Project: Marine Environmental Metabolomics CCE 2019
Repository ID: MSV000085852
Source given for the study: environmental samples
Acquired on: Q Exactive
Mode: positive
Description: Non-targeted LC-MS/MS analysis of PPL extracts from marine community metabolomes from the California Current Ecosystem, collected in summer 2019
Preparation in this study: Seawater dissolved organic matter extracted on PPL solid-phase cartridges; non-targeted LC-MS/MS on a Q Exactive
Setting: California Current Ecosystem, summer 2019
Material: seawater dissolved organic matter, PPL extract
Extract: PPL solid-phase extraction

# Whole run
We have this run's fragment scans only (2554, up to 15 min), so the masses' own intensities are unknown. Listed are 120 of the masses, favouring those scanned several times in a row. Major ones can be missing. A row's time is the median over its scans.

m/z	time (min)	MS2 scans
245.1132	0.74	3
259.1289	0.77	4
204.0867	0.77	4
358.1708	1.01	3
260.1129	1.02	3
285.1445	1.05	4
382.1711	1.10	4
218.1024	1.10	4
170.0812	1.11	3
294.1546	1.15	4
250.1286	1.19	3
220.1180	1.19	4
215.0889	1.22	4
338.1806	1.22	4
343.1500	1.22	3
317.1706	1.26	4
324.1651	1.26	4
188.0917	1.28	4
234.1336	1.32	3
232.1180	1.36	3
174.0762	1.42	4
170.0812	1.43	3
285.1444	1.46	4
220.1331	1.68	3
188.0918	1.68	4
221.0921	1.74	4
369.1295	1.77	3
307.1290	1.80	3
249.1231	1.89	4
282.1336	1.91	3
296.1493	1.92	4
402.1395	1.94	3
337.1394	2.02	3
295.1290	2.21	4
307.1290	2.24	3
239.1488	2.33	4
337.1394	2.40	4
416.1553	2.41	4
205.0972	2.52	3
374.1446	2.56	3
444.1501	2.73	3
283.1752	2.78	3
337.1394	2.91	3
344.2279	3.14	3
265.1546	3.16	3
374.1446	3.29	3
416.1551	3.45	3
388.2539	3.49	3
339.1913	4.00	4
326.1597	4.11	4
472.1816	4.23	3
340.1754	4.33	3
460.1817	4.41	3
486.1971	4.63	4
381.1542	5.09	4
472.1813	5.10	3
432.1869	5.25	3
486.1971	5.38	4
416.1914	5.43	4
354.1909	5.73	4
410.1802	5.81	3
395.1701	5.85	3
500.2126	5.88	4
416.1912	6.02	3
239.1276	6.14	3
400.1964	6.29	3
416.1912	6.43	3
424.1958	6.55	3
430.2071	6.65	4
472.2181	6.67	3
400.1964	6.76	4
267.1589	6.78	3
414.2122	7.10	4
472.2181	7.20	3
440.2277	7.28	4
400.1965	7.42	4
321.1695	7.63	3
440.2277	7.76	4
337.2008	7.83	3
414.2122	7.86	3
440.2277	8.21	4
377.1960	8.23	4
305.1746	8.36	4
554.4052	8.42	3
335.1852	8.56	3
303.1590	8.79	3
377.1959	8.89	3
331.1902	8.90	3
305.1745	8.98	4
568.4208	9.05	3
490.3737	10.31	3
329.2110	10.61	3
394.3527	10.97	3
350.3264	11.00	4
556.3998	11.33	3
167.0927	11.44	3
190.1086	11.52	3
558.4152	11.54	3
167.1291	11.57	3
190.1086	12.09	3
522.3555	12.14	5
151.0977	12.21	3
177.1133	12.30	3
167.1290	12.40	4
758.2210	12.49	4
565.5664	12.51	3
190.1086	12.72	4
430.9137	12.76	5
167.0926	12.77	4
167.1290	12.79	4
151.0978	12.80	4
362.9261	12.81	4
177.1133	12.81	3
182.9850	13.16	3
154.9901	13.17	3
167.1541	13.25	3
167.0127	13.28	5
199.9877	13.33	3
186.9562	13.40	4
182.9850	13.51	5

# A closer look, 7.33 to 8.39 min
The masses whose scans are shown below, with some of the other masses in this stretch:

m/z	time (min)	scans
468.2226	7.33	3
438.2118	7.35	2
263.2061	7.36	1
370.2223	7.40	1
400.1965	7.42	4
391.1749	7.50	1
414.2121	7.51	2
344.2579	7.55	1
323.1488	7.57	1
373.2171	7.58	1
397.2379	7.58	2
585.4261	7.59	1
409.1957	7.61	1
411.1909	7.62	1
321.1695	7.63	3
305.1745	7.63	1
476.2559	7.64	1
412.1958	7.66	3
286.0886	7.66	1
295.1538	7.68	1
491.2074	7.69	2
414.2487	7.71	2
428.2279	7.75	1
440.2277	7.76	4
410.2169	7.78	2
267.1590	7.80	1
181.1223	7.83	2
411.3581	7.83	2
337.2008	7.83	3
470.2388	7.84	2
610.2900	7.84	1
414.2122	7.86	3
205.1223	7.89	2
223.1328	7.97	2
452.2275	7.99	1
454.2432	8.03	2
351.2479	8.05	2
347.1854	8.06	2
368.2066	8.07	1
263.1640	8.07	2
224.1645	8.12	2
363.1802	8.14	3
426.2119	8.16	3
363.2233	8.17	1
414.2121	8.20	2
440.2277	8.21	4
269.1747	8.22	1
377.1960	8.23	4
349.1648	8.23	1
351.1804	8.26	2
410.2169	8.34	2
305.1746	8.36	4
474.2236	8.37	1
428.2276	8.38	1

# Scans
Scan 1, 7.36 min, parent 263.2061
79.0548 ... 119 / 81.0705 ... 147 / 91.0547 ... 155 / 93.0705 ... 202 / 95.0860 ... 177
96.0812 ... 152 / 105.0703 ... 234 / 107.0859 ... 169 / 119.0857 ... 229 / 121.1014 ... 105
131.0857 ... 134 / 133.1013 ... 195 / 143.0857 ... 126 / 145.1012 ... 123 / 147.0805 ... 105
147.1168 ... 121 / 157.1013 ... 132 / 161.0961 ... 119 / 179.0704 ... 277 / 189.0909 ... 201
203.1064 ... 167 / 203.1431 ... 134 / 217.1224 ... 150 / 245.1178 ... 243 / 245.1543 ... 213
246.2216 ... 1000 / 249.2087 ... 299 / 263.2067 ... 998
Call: Unknown.

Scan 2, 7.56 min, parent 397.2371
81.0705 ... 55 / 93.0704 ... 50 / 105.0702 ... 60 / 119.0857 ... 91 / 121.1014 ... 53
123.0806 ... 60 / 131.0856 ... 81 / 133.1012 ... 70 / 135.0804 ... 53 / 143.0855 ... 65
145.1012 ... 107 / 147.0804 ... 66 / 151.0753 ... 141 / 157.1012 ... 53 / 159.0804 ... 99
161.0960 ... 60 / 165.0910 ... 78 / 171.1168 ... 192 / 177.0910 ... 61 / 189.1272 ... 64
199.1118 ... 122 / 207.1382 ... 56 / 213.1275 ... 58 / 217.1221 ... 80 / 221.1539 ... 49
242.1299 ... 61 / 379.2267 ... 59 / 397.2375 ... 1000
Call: Ion C25H33O4+, likely [M+H]+ of C25H32O4; structure open. Estimated probability 0.83.
Peak formulas, by exact mass: 397.2375: C25H33O4+ (precursor) | 221.1539: C14H21O2+ | 217.1221: C14H17O2+ | 213.1275: C15H17O+ | 207.1382: C13H19O2+ | 199.1118: C14H15O+ | 189.1272: C13H17O+ | 177.0910: C11H13O2+ | 171.1168: C13H15+ | 165.0910: C10H13O2+ | 161.0960: C11H13O+ | 159.0804: C11H11O+ | 157.1012: C12H13+ | 151.0753: C9H11O2+ | 147.0804: C10H11O+ | 143.0855: C11H11+ | 135.0804: C9H11O+ | 131.0856: C10H11+ | 123.0806: C8H11O+ | 121.1014: C9H13+ | 119.0857: C9H11+ | 105.0702: C8H9+ | 93.0704: C7H9+ | 81.0705: C6H9+

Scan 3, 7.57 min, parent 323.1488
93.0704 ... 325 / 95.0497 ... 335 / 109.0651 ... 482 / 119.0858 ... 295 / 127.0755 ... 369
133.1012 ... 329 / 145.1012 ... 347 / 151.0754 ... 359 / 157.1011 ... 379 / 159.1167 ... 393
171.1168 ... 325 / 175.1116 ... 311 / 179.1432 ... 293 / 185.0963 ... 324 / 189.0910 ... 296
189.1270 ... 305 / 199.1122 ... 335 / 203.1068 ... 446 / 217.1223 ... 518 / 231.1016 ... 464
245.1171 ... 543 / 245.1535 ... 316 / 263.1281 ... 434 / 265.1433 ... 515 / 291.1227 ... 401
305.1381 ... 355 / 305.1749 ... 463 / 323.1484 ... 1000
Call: Ion C17H23O6+, likely [M+H]+ of C17H22O6; structure open. Estimated probability 0.85.
Peak formulas, by exact mass: 323.1484: C17H23O6+ (precursor) | 291.1227: C16H19O5+ (CH4O lost) | 265.1433: C15H21O4+ (C2H2O2 lost) | 263.1281: C15H19O4+ (C2H4O2 lost) | 245.1535: C16H21O2+ (CH2O4 lost) | 245.1171: C15H17O3+ (C2H6O3 lost) | 231.1016: C14H15O3+ (C3H8O3 lost) | 217.1223: C14H17O2+ | 203.1068: C13H15O2+ | 199.1122: C14H15O+ | 189.1270: C13H17O+ | 189.0910: C12H13O2+ | 185.0963: C13H13O+ | 179.1432: C12H19O+ | 175.1116: C12H15O+ | 171.1168: C13H15+ | 159.1167: C12H15+ | 157.1011: C12H13+ | 151.0754: C9H11O2+ | 127.0755: C7H11O2+ | 119.0858: C9H11+ | 109.0651: C7H9O+ | 95.0497: C6H7O+ | 93.0704: C7H9+

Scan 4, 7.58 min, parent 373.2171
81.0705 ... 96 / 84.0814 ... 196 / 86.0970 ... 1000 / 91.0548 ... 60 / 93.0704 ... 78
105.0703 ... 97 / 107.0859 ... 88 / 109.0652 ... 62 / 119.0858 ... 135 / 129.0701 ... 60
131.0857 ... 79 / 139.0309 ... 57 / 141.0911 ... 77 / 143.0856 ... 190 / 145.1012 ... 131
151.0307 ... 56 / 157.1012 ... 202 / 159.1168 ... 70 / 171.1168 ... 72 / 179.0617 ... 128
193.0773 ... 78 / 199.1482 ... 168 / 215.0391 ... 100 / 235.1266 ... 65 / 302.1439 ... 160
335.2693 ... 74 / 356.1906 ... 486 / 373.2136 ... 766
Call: Fragments with one fitting formula: 157.1012 C12H13+, 143.0856 C11H11+, 141.0911 C8H13O2+, 131.0857 C10H11+, 129.0701 C10H9+, 119.0858 C9H11+, 109.0652 C7H9O+, 107.0859 C8H11+, 105.0703 C8H9+, 93.0704 C7H9+, 91.0548 C7H7+, 86.0970 C5H12N+, 84.0814 C5H10N+, 81.0705 C6H9+.

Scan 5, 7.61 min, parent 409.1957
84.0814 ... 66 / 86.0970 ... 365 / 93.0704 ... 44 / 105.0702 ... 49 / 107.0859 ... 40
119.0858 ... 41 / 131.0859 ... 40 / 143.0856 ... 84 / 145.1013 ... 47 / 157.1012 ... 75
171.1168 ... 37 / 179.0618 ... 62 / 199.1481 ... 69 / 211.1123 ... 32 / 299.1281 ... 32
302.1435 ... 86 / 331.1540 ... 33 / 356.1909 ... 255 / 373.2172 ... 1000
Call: Fragments with one fitting formula: 143.0856 C11H11+, 86.0970 C5H12N+, 84.0814 C5H10N+.

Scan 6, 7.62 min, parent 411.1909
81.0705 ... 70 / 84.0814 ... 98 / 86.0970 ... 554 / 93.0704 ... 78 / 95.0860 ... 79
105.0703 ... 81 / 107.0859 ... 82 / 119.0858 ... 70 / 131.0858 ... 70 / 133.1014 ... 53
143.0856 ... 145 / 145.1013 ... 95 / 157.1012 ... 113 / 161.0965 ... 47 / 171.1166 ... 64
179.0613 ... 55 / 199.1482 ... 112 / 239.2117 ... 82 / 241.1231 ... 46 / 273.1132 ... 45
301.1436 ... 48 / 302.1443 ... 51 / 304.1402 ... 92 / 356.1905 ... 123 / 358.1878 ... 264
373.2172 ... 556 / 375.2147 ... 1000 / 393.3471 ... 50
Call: Losses from the precursor: HCl to 375.2147. Fragments with one fitting formula: 143.0856 C11H11+, 131.0858 C10H11+, 119.0858 C9H11+, 107.0859 C8H11+, 105.0703 C8H9+, 95.0860 C7H11+, 93.0704 C7H9+, 86.0970 C5H12N+, 84.0814 C5H10N+, 81.0705 C6H9+.

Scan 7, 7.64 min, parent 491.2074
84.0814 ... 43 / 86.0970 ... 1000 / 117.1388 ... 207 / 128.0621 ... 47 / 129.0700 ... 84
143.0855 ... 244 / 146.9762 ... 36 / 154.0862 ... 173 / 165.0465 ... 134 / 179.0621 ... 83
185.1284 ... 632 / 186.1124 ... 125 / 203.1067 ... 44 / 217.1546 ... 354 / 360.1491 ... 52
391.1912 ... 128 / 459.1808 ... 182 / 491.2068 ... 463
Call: Tentative composition C23H37Cl2N2O5+. Estimated probability 0.75.
Peak formulas, by exact mass: 491.2068: C23H37Cl2N2O5+ (precursor) | 391.1912: C22H30ClNO3+• | 217.1546: C10H21N2O3+ | 203.1067: C13H15O2+ | 186.1124: C9H16NO3+ | 185.1284: C9H17N2O2+ | 179.0621: C11H12Cl+ | 165.0465: C10H10Cl+ | 154.0862: C8H12NO2+ | 143.0855: C11H11+ | 129.0700: C10H9+ | 117.1388: C6H17N2+ | 86.0970: C5H12N+ | 84.0814: C5H10N+

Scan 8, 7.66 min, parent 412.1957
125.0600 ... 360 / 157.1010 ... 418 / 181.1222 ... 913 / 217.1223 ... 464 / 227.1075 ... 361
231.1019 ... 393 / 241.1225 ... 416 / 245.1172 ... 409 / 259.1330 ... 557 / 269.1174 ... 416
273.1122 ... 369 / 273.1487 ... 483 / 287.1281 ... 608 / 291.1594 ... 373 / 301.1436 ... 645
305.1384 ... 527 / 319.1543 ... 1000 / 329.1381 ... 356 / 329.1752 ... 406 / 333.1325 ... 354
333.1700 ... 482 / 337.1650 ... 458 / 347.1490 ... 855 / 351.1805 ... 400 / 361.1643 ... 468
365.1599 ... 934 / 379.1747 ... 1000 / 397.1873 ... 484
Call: Ion C20H30NO8+, likely [M+NH4]+ of C20H26O8; structure open. A better scan would help confirm this. Estimated probability 0.72.
Peak formulas, by exact mass: 365.1599: C19H25O7+ (CH5NO lost) | 351.1805: C19H27O6+ (CH3NO2 lost) | 337.1650: C18H25O6+ (C2H5NO2 lost) | 333.1700: C19H25O5+ (CH5NO3 lost) | 319.1543: C18H23O5+ (C2H7NO3 lost) | 305.1384: C17H21O5+ | 301.1436: C18H21O4+ | 291.1594: C17H23O4+ | 287.1281: C17H19O4+ | 273.1487: C17H21O3+ | 269.1174: C17H17O3+ | 259.1330: C16H19O3+ | 245.1172: C15H17O3+ | 231.1019: C14H15O3+ | 217.1223: C14H17O2+ | 181.1222: C11H17O2+ | 157.1010: C12H13+ | 125.0600: C7H9O2+

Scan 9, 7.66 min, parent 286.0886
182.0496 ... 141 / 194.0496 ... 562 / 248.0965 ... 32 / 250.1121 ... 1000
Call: Ion C11H17ClN5S+, likely [M+H]+ of C11H16ClN5S; structure open. Estimated probability 0.74.
Peak formulas, by exact mass: 250.1121: C11H16N5S+ (HCl lost) | 182.0496: C6H8N5S+

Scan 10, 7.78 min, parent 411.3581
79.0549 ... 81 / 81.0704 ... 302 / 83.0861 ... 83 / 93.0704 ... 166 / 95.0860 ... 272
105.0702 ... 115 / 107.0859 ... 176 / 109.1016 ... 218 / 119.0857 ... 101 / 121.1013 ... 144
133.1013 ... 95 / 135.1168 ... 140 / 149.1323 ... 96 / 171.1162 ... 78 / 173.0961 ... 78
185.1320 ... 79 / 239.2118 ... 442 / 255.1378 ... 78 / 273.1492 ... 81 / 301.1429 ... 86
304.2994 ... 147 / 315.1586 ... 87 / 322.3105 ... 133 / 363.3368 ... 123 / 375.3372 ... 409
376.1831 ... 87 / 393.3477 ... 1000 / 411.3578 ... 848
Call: Composition C24H47N2O3+; not identified further. Estimated probability 0.97.
Peak formulas, by exact mass: 411.3578: C24H47N2O3+ (precursor) | 375.3372: C24H43N2O+ (2 H2O lost) | 239.2118: C14H27N2O+ | 173.0961: C12H13O+ | 149.1323: C11H17+ | 135.1168: C10H15+ | 121.1013: C9H13+ | 119.0857: C9H11+ | 109.1016: C8H13+ | 107.0859: C8H11+ | 105.0702: C8H9+ | 95.0860: C7H11+ | 93.0704: C7H9+ | 83.0861: C6H11+ | 81.0704: C6H9+ | 79.0549: C6H7+

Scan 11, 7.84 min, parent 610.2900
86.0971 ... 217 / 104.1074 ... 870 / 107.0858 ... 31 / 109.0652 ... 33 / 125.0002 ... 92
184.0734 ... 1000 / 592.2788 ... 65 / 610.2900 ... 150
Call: Fragments with one fitting formula: 104.1074 C5H14NO+, 86.0971 C5H12N+.

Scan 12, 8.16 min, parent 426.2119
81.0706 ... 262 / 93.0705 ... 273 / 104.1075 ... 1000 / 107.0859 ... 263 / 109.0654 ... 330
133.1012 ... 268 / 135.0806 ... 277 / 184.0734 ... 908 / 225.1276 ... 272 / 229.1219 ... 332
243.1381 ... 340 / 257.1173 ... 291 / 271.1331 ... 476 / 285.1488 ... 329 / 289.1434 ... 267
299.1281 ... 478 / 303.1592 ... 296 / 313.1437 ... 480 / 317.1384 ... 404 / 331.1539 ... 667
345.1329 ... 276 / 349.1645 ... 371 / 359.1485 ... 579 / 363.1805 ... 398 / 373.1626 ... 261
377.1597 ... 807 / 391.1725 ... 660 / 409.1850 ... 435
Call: Fragments with one fitting formula: 135.0806 C9H11O+, 109.0654 C7H9O+, 107.0859 C8H11+, 104.1075 C5H14NO+, 93.0705 C7H9+, 81.0706 C6H9+.

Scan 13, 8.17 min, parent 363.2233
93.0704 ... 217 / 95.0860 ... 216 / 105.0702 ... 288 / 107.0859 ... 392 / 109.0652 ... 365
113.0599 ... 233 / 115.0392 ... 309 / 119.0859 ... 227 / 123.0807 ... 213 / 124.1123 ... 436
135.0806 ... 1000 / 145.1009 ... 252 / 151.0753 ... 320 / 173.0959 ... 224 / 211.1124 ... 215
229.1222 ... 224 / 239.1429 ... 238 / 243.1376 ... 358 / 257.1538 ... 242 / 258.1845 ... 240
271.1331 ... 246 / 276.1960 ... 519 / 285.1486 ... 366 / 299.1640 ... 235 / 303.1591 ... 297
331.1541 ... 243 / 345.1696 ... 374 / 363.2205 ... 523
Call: Fragments with one fitting formula: 135.0806 C9H11O+, 124.1123 C8H14N+, 123.0807 C8H11O+, 119.0859 C9H11+, 115.0392 C5H7O3+, 113.0599 C6H9O2+, 109.0652 C7H9O+, 107.0859 C8H11+, 105.0702 C8H9+, 95.0860 C7H11+, 93.0704 C7H9+.

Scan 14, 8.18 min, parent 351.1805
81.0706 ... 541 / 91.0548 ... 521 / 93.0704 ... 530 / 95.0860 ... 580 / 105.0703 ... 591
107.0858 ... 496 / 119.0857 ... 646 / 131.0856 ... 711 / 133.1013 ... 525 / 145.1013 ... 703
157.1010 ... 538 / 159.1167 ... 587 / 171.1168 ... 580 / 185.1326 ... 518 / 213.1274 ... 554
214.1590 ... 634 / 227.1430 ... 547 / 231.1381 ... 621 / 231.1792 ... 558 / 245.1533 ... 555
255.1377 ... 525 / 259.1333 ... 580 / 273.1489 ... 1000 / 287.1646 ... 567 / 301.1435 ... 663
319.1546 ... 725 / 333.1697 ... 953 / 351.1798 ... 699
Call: Ion C19H27O6+, likely [M+H]+ of C19H26O6; structure open. Estimated probability 0.87.
Peak formulas, by exact mass: 351.1798: C19H27O6+ (precursor) | 319.1546: C18H23O5+ (CH4O lost) | 301.1435: C18H21O4+ | 287.1646: C18H23O3+ (CH2O2 + H2O lost) | 273.1489: C17H21O3+ (C2H6O3 lost) | 259.1333: C16H19O3+ (C3H8O3 lost) | 231.1381: C15H19O2+ | 227.1430: C16H19O+ | 213.1274: C15H17O+ | 185.1326: C14H17+ | 171.1168: C13H15+ | 159.1167: C12H15+ | 157.1010: C12H13+ | 131.0856: C10H11+ | 119.0857: C9H11+ | 107.0858: C8H11+ | 105.0703: C8H9+ | 95.0860: C7H11+ | 93.0704: C7H9+ | 91.0548: C7H7+ | 81.0706: C6H9+

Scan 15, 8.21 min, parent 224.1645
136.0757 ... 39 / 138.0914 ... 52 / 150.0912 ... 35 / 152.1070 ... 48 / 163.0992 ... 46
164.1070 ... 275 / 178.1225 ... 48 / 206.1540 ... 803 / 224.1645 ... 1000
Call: Ion C13H22NO2+, likely [M+H]+ of C13H21NO2; structure open. Estimated probability 0.85.
Peak formulas, by exact mass: 224.1645: C13H22NO2+ (precursor) | 206.1540: C13H20NO+ (H2O lost) | 178.1225: C11H16NO+ (C2H6O lost) | 164.1070: C10H14NO+ (C3H8O lost) | 152.1070: C9H14NO+ (C4H8O lost) | 150.0912: C9H12NO+ (C4H10O lost) | 138.0914: C8H12NO+ (C5H10O lost) | 136.0757: C8H10NO+ (C5H12O lost)

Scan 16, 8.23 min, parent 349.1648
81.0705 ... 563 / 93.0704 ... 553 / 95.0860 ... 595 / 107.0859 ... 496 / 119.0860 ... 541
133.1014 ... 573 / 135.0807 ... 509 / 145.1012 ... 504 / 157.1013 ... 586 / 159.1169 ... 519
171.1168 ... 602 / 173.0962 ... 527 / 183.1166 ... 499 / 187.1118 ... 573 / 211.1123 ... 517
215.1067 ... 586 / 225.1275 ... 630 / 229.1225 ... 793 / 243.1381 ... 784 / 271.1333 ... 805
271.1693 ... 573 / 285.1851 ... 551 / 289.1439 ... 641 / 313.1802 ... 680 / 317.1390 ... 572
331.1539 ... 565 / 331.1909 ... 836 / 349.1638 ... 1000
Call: Composition C19H25O6+; not identified further. Estimated probability 1.00.
Peak formulas, by exact mass: 349.1638: C19H25O6+ (precursor) | 317.1390: C18H21O5+ (CH4O lost) | 289.1439: C17H21O4+ (C2H4O2 lost) | 271.1693: C18H23O2+ (CH2O4 lost) | 271.1333: C17H19O3+ (C2H6O3 lost) | 243.1381: C16H19O2+ | 229.1225: C15H17O2+ | 225.1275: C16H17O+ | 215.1067: C14H15O2+ | 211.1123: C15H15O+ | 187.1118: C13H15O+ | 183.1166: C14H15+ | 173.0962: C12H13O+ | 171.1168: C13H15+ | 159.1169: C12H15+ | 157.1013: C12H13+ | 135.0807: C9H11O+ | 119.0860: C9H11+ | 107.0859: C8H11+ | 95.0860: C7H11+ | 93.0704: C7H9+ | 81.0705: C6H9+

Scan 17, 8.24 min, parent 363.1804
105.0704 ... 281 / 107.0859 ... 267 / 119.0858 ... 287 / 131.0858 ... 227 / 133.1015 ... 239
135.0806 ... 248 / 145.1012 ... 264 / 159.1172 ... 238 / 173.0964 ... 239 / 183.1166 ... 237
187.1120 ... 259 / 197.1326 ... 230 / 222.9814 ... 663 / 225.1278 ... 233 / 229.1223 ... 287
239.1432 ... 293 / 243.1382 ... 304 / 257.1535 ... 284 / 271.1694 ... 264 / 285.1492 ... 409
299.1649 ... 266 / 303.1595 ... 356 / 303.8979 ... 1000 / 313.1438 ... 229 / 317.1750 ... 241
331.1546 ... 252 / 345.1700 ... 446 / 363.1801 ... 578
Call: Composition C20H27O6+; not identified further. Estimated probability 1.00.
Peak formulas, by exact mass: 363.1801: C20H27O6+ (precursor) | 345.1700: C20H25O5+ (H2O lost) | 331.1546: C19H23O5+ (CH4O lost) | 317.1750: C19H25O4+ (CH2O2 lost) | 313.1438: C19H21O4+ | 303.1595: C18H23O4+ (C2H4O2 lost) | 299.1649: C19H23O3+ (CH2O2 + H2O lost) | 285.1492: C18H21O3+ (C2H6O3 lost) | 271.1694: C18H23O2+ (C2H4O4 lost) | 257.1535: C17H21O2+ | 243.1382: C16H19O2+ | 239.1432: C17H19O+ | 229.1223: C15H17O2+ | 225.1278: C16H17O+ | 197.1326: C15H17+ | 187.1120: C13H15O+ | 183.1166: C14H15+ | 173.0964: C12H13O+ | 159.1172: C12H15+ | 135.0806: C9H11O+ | 131.0858: C10H11+ | 119.0858: C9H11+ | 107.0859: C8H11+ | 105.0704: C8H9+

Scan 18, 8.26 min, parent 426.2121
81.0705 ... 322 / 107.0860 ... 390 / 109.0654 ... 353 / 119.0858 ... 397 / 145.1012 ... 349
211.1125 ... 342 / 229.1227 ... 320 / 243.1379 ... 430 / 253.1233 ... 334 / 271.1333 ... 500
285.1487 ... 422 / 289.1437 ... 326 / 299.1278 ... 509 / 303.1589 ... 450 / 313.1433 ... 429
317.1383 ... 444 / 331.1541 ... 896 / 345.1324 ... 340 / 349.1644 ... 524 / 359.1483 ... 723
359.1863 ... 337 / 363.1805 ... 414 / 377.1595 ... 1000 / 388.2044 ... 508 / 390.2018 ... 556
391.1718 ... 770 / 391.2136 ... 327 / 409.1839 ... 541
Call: Ion C21H32NO8+, likely [M+NH4]+ of C21H28O8; structure open.

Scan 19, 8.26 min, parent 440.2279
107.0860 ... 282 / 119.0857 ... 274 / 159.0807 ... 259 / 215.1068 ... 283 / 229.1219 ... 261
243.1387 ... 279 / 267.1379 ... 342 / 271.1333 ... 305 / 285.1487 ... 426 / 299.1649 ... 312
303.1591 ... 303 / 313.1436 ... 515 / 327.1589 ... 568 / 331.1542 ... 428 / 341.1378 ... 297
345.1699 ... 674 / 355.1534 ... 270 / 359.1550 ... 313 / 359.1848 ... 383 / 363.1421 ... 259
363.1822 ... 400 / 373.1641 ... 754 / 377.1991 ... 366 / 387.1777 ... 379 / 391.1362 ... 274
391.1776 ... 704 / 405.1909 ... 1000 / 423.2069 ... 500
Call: Ion C22H34NO8+, likely [M+NH4]+ of C22H30O8; structure open.

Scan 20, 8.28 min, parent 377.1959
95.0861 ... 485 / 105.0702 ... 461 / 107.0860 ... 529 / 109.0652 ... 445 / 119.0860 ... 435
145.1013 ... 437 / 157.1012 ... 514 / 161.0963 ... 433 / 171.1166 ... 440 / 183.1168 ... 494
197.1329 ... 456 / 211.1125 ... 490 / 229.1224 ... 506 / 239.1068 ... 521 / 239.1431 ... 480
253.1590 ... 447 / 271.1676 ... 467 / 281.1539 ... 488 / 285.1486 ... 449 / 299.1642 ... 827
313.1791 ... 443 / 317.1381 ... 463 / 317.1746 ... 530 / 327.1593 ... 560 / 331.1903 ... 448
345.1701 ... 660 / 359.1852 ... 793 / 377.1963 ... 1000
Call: Ion C21H29O6+, likely [M+H]+ of C21H28O6; structure open. Estimated probability 0.86.
Peak formulas, by exact mass: 377.1963: C21H29O6+ (precursor) | 345.1701: C20H25O5+ (CH4O lost) | 327.1593: C20H23O4+ | 299.1642: C19H23O3+ (C2H6O3 lost) | 285.1486: C18H21O3+ (C3H8O3 lost) | 281.1539: C19H21O2+ | 253.1590: C18H21O+ | 239.1431: C17H19O+ | 229.1224: C15H17O2+ | 211.1125: C15H15O+ | 197.1329: C15H17+ | 183.1168: C14H15+ | 171.1166: C13H15+ | 161.0963: C11H13O+ | 157.1012: C12H13+ | 119.0860: C9H11+ | 109.0652: C7H9O+ | 107.0860: C8H11+ | 105.0702: C8H9+ | 95.0861: C7H11+

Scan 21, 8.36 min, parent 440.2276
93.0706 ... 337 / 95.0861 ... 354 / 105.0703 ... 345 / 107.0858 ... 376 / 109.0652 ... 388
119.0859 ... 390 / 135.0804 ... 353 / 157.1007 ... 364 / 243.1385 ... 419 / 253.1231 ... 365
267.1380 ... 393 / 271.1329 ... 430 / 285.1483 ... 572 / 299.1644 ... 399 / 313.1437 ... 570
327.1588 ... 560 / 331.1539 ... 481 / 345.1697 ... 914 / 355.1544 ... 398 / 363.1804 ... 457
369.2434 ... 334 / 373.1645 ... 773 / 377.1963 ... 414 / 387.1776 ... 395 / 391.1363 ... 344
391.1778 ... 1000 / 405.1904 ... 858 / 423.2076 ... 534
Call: Ion C22H34NO8+, likely [M+NH4]+ of C22H30O8; structure open. A better scan would help confirm this. Estimated probability 0.93.
Peak formulas, by exact mass: 377.1963: C21H29O6+ (CH5NO2 lost) | 363.1804: C20H27O6+ (C2H7NO2 lost) | 355.1544: C21H23O5+ | 313.1437: C19H21O4+ | 299.1644: C19H23O3+ | 243.1385: C16H19O2+ | 157.1007: C12H13+ | 135.0804: C9H11O+ | 119.0859: C9H11+ | 109.0652: C7H9O+ | 107.0858: C8H11+ | 105.0703: C8H9+ | 95.0861: C7H11+ | 93.0706: C7H9+

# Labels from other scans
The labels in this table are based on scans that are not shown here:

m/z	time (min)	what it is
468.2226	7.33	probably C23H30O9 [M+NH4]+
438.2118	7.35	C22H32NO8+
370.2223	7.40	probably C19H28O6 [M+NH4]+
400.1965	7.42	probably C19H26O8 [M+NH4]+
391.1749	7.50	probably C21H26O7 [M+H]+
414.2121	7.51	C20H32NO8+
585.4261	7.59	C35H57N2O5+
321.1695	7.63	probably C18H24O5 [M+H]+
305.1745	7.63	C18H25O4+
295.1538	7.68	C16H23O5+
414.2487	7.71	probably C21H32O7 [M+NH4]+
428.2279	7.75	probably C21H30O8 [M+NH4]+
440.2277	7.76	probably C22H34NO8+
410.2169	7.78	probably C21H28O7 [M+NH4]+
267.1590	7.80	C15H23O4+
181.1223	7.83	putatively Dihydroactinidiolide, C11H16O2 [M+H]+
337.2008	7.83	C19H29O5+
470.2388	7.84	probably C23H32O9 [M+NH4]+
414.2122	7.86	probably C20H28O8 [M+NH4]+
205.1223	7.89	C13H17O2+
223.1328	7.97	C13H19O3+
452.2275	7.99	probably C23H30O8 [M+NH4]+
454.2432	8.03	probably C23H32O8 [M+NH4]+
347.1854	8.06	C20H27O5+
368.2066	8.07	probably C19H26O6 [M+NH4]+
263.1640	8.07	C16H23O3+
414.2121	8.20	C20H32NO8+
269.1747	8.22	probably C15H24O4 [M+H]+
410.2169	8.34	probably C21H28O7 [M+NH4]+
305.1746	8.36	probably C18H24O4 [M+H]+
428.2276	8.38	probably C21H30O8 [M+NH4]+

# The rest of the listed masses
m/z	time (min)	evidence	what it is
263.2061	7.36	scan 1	no label
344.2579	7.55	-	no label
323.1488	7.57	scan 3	probably C17H22O6 [M+H]+
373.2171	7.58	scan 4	no label
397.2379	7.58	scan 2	probably C25H32O4 [M+H]+
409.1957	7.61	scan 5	no label
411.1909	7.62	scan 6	no label
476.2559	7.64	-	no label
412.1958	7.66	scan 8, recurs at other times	probably C20H26O8 [M+NH4]+ (perhaps background, or a peak's tail)
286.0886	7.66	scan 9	probably C11H16ClN5S [M+H]+
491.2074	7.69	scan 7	tentatively C23H37Cl2N2O5+
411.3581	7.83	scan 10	C24H47N2O3+
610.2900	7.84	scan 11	no label
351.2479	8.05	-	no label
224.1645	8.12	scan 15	probably C13H21NO2 [M+H]+
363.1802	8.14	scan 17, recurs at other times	C20H27O6+ (perhaps background, or a peak's tail)
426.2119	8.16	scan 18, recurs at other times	probably C21H28O8 [M+NH4]+ (perhaps background, or a peak's tail)
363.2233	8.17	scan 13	no label
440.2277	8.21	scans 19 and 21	probably C22H30O8 [M+NH4]+
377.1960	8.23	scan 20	probably C21H28O6 [M+H]+
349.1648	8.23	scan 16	C19H25O6+
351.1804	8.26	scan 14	probably C19H26O6 [M+H]+
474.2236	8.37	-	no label